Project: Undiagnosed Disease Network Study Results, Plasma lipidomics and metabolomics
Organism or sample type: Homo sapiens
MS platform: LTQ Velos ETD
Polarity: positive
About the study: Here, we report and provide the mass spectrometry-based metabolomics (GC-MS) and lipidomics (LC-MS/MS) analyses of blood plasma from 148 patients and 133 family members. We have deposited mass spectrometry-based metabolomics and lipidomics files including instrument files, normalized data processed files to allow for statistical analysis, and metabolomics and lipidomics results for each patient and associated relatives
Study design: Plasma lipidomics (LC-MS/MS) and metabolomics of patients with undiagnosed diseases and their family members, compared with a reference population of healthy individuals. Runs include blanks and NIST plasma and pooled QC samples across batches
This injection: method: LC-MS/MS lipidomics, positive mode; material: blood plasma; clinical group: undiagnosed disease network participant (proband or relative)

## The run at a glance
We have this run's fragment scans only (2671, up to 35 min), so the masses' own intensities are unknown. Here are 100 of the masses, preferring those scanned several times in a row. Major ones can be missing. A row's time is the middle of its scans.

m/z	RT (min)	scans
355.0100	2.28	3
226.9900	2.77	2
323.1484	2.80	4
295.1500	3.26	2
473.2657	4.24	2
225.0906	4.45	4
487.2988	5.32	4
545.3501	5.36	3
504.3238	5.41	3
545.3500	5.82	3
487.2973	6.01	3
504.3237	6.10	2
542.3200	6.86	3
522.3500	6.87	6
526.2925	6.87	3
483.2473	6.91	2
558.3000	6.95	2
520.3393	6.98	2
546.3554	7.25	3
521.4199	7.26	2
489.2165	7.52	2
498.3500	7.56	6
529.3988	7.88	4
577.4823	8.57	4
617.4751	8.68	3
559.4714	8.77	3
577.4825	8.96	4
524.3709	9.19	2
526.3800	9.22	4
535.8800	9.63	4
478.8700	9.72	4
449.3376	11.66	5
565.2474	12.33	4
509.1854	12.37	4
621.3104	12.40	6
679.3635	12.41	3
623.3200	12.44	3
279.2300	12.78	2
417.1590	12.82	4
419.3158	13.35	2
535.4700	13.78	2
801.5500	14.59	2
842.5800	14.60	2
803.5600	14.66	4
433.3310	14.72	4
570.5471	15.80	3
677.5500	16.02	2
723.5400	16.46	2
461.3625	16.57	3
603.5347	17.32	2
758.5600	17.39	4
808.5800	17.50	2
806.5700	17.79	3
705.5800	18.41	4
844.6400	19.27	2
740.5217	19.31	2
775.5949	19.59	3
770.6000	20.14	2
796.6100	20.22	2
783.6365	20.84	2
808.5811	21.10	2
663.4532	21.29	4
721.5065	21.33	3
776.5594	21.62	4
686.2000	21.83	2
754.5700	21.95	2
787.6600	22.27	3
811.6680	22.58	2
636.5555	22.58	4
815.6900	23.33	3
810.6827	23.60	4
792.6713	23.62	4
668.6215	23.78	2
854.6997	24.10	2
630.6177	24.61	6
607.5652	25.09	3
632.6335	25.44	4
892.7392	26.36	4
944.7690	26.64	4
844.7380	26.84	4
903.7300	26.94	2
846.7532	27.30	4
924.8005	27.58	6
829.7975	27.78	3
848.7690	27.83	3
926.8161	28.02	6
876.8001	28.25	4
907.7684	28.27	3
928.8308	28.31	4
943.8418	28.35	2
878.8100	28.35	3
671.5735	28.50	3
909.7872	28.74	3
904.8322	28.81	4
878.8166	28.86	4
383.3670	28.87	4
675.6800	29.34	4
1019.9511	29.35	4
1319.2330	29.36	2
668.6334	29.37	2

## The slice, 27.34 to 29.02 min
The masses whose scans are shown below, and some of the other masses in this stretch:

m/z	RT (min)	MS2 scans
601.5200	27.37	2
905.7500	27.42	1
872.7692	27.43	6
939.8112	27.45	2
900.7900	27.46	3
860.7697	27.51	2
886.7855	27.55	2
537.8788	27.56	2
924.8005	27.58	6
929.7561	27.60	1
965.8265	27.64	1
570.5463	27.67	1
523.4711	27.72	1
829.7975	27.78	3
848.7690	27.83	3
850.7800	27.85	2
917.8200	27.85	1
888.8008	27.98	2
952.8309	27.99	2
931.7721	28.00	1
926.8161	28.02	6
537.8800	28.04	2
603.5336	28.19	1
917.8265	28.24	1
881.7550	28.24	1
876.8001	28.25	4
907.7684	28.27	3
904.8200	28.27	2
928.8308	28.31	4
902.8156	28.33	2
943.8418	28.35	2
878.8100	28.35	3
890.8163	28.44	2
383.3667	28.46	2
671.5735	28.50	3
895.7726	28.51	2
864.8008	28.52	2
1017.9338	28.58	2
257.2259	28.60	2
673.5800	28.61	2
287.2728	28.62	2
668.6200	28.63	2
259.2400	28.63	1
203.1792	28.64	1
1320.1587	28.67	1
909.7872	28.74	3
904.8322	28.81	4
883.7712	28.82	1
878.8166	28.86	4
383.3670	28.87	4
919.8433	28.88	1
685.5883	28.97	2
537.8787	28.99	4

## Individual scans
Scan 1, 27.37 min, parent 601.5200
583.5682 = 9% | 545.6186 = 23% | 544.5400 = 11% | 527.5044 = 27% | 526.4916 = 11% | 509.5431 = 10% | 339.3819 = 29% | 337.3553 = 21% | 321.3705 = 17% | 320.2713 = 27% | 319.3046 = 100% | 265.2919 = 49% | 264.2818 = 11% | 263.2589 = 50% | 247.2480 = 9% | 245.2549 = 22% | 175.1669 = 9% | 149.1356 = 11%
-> Best ion formula, uncertain: C39H69O4+. This scan alone may not settle the call.

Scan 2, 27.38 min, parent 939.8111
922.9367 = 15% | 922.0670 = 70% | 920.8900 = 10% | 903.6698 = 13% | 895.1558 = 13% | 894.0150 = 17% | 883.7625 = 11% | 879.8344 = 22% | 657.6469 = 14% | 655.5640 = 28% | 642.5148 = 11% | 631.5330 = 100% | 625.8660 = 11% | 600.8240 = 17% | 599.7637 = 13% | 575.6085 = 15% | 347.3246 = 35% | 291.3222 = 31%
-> Best ion formula, uncertain: C59H107N2O6+. Another ion of the same compound would help confirm this.

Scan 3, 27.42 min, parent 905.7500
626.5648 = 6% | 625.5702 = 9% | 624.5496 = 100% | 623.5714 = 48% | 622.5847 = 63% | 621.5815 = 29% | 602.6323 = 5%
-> Best ion formula, uncertain: C57H100NaO6+. What was isolated is the M+2 isotope of that ion.

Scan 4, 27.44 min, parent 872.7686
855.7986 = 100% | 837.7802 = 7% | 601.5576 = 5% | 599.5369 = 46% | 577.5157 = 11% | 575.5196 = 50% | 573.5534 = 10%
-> Best ion formula, uncertain: C55H102NO6+.

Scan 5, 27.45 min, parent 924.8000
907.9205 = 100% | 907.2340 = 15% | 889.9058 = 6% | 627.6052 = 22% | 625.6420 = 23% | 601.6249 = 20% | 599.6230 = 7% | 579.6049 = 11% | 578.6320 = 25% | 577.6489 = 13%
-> Best ion formula, uncertain: C59H106NO6+. Some main peaks are unassigned, so the spectrum may be mixed.

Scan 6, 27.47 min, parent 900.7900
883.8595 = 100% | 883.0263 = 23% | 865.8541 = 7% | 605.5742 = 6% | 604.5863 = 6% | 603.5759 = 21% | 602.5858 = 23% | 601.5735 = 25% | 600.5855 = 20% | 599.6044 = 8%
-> Best ion formula, uncertain: C57H104NO6+. What was isolated is the M+2 isotope of that ion.

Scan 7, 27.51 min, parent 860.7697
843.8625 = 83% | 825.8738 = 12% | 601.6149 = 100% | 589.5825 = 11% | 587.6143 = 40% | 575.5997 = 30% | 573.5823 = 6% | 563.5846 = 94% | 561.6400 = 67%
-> Best ion formula, uncertain: C54H102NO6+.

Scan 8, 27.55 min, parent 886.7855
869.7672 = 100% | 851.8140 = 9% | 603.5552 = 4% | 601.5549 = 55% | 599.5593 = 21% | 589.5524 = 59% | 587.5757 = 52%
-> Ion formula C56H104NO6+; adduct and structure open. This scan alone may not settle the call.

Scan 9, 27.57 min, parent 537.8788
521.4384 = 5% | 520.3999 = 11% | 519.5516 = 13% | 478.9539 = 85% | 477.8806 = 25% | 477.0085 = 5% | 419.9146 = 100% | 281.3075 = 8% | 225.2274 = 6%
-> Reads as inorganic or metal-containing ion.

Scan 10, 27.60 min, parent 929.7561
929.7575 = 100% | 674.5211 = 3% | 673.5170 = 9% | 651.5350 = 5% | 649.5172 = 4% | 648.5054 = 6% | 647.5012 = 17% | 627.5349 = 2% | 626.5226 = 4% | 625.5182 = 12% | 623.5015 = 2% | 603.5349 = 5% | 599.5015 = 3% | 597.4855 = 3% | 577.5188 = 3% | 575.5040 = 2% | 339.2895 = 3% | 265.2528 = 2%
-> Best ion formula, uncertain: C59H102NaO6+.
Fragment ions:
  929.7575 = precursor
  673.5170 = C43H70NaO4+
  651.5350 = C43H71O4+
  627.5349 = C41H71O4+
  603.5349 = C39H71O4+
  577.5188 = C37H69O4+
  575.5040 = C37H67O4+
  339.2895 = C21H39O3+
  265.2528 = C18H33O+

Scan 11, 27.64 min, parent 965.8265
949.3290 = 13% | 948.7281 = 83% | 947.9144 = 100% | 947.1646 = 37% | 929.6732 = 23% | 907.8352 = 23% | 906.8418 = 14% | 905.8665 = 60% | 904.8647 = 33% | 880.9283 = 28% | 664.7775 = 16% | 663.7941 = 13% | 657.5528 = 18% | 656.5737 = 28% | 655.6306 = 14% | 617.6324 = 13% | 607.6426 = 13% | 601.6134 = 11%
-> Best ion formula, uncertain: C61H109N2O6+. Another ion of the same compound would help confirm this.

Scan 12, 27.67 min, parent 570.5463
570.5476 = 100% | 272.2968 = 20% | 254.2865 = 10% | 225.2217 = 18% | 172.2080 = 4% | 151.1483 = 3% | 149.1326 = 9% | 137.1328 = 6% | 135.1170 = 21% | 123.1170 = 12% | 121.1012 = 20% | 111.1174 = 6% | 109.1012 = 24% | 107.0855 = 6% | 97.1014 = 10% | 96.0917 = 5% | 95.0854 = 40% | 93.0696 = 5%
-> Best ion formula, uncertain: C35H72NO4+. This scan alone may not settle the call.
Fragment ions:
  570.5476 = precursor
  225.2217 = C15H29O+
  151.1483 = C11H19+
  149.1326 = C11H17+
  137.1328 = C10H17+
  135.1170 = C10H15+
  123.1170 = C9H15+
  121.1012 = C9H13+
  111.1174 = C8H15+
  109.1012 = C8H13+
  107.0855 = C8H11+
  97.1014 = C7H13+
  95.0854 = C7H11+
  93.0696 = C7H9+

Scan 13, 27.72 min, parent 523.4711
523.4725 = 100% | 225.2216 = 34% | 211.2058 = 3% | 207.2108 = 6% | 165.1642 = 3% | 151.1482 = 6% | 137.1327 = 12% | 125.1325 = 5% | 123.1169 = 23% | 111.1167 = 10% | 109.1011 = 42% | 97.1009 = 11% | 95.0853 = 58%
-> Ion formula C33H63O4+; adduct and structure open. Likely class: Glycerolipids.
Fragment ions:
  523.4725 = precursor
  225.2216 = C15H29O+
  211.2058 = C14H27O+
  207.2108 = C15H27+
  165.1642 = C12H21+
  151.1482 = C11H19+
  137.1327 = C10H17+
  125.1325 = C9H17+
  123.1169 = C9H15+
  111.1167 = C8H15+
  109.1011 = C8H13+
  97.1009 = C7H13+
  95.0853 = C7H11+

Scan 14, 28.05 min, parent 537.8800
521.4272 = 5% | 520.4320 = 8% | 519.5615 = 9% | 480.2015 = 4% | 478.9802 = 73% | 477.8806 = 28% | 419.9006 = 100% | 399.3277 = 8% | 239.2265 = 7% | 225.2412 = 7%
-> Reads as inorganic or metal-containing ion.

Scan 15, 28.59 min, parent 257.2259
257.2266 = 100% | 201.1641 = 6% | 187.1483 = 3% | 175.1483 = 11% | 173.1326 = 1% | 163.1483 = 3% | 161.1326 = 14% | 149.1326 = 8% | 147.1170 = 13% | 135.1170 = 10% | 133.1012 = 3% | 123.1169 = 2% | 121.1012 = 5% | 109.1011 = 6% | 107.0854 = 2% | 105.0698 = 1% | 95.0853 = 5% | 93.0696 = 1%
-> Ion formula C19H29+; adduct and structure open. Likely class: Steroids and steroid derivatives.
Fragment ions:
  257.2266 = precursor
  201.1641 = C15H21+ (loss of C4H8)
  187.1483 = C14H19+ (loss of C5H10)
  175.1483 = C13H19+ (loss of C6H10)
  173.1326 = C13H17+ (loss of C6H12)
  163.1483 = C12H19+ (loss of C7H10)
  161.1326 = C12H17+ (loss of C7H12)
  149.1326 = C11H17+
  147.1170 = C11H15+
  135.1170 = C10H15+
  133.1012 = C10H13+
  123.1169 = C9H15+
  121.1012 = C9H13+
  109.1011 = C8H13+
  107.0854 = C8H11+
  105.0698 = C8H9+
  95.0853 = C7H11+
  93.0696 = C7H9+

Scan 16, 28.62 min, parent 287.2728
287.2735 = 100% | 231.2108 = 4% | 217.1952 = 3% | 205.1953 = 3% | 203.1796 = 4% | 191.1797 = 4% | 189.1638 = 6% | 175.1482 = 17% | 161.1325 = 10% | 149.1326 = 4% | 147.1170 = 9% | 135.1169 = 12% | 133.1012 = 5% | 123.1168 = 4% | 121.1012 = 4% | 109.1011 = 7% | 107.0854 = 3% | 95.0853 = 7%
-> Ion formula C21H35+; adduct and structure open.
Fragment ions:
  287.2735 = precursor
  231.2108 = C17H27+ (loss of C4H8)
  217.1952 = C16H25+ (loss of C5H10)
  205.1953 = C15H25+ (loss of C6H10)
  203.1796 = C15H23+ (loss of C6H12)
  191.1797 = C14H23+ (loss of C7H12)
  189.1638 = C14H21+ (loss of C7H14)
  175.1482 = C13H19+
  161.1325 = C12H17+
  149.1326 = C11H17+
  147.1170 = C11H15+
  135.1169 = C10H15+
  133.1012 = C10H13+
  123.1168 = C9H15+
  121.1012 = C9H13+
  109.1011 = C8H13+
  107.0854 = C8H11+
  95.0853 = C7H11+

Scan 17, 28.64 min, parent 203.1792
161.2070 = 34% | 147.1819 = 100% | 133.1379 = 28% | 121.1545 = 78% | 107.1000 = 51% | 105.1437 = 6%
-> Best ion formula, uncertain: C15H23+. This scan alone may not settle the call. Some main peaks are unassigned, so the spectrum may be mixed.

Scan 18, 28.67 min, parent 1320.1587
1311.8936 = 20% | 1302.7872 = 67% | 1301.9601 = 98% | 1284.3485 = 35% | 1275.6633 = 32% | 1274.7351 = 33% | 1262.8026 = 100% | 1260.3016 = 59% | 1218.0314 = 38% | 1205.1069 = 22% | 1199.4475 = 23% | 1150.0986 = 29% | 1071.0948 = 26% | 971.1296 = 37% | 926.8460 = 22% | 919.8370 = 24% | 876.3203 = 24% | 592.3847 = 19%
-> Ion formula C90H152NaO4+; adduct and structure open. Another ion of the same compound would help confirm this.

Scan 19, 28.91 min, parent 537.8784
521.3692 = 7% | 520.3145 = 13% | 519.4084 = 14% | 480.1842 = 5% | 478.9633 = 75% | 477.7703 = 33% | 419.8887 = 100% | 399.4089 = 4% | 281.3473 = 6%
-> Reads as inorganic or metal-containing ion. This scan alone may not settle the call.

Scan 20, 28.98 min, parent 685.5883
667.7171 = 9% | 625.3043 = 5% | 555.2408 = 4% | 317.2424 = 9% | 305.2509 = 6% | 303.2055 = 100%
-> Ion formula C46H78NaO2+; adduct and structure open. This scan alone may not settle the call.

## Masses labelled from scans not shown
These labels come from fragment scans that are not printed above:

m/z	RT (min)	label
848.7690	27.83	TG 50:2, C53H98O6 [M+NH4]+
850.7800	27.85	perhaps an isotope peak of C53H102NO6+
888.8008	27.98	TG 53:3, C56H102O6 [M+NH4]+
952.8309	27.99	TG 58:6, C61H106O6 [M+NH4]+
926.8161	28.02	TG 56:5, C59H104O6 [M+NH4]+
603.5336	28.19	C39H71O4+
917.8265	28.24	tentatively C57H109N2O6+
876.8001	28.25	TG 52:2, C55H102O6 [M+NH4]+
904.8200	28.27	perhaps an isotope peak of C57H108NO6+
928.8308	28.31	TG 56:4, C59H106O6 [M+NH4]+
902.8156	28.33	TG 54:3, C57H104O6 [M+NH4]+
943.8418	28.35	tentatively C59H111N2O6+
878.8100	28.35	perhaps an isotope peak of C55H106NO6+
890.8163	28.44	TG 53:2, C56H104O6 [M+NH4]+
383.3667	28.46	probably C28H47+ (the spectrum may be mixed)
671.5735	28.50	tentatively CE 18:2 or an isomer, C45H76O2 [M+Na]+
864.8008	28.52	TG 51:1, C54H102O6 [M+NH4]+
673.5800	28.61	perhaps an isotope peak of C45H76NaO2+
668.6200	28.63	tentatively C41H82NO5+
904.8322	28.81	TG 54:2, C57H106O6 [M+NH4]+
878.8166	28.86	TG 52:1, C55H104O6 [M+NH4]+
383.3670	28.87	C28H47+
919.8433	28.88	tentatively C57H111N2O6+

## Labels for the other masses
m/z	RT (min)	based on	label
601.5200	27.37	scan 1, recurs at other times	tentatively C39H69O4+ (perhaps background, or a peak's tail)
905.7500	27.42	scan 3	perhaps an isotope peak of C57H100NaO6+
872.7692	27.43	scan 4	tentatively C55H102NO6+
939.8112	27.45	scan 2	tentatively C59H107N2O6+
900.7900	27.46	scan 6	perhaps an isotope peak of C57H104NO6+
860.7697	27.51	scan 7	tentatively C54H102NO6+
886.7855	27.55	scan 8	probably C56H104NO6+
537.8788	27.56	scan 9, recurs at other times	probably an inorganic or metal-containing ion (perhaps background, or a peak's tail)
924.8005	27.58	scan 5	tentatively C59H106NO6+ (the spectrum may be mixed)
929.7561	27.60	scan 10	tentatively C59H102NaO6+
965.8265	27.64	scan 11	tentatively C61H109N2O6+
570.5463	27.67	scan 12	tentatively C35H72NO4+
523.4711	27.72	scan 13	C33H63O4+
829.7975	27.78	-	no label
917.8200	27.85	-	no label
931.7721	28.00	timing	probably [M+Na]+ of the molecule that gives 926.8161 (TG 56:5)
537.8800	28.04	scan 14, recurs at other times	probably an inorganic or metal-containing ion (perhaps background, or a peak's tail)
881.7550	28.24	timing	probably [M+Na]+ of the molecule that gives 876.8001 (TG 52:2)
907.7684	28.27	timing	probably [M+Na]+ of the molecule that gives 902.8156 (TG 54:3)
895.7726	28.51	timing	probably [M+Na]+ of the molecule that gives 890.8163 (TG 53:2)
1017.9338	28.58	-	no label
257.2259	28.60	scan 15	C19H29+
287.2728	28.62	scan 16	C21H35+
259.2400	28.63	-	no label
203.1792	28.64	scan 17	tentatively C15H23+ (the spectrum may be mixed)
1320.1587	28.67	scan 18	probably C90H152NaO4+
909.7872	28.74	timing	probably [M+Na]+ of the molecule that gives 904.8322 (TG 54:2)
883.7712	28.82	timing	probably [M+Na]+ of the molecule that gives 878.8166 (TG 52:1)
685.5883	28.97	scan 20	probably C46H78NaO2+
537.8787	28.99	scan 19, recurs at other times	probably an inorganic or metal-containing ion (perhaps background, or a peak's tail)

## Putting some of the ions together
- At 28.02 min, 2 masses probably come from one molecule, TG 56:5 (C59H104O6): 926.8161 [M+NH4]+ and 931.7721 [M+Na]+.
- At 28.25 min, 2 masses probably come from one molecule, TG 52:2 (C55H102O6): 876.8001 [M+NH4]+ and 881.7550 [M+Na]+.
- At 28.33 min, 2 masses probably come from one molecule, TG 54:3 (C57H104O6): 902.8156 [M+NH4]+ and 907.7684 [M+Na]+.
- At 28.44 min, 2 masses probably come from one molecule, TG 53:2 (C56H104O6): 890.8163 [M+NH4]+ and 895.7726 [M+Na]+.
- At 28.81 min, 2 masses probably come from one molecule, TG 54:2 (C57H106O6): 904.8322 [M+NH4]+ and 909.7872 [M+Na]+.
- At 28.86 min, 2 masses probably come from one molecule, TG 52:1 (C55H104O6): 878.8166 [M+NH4]+ and 883.7712 [M+Na]+.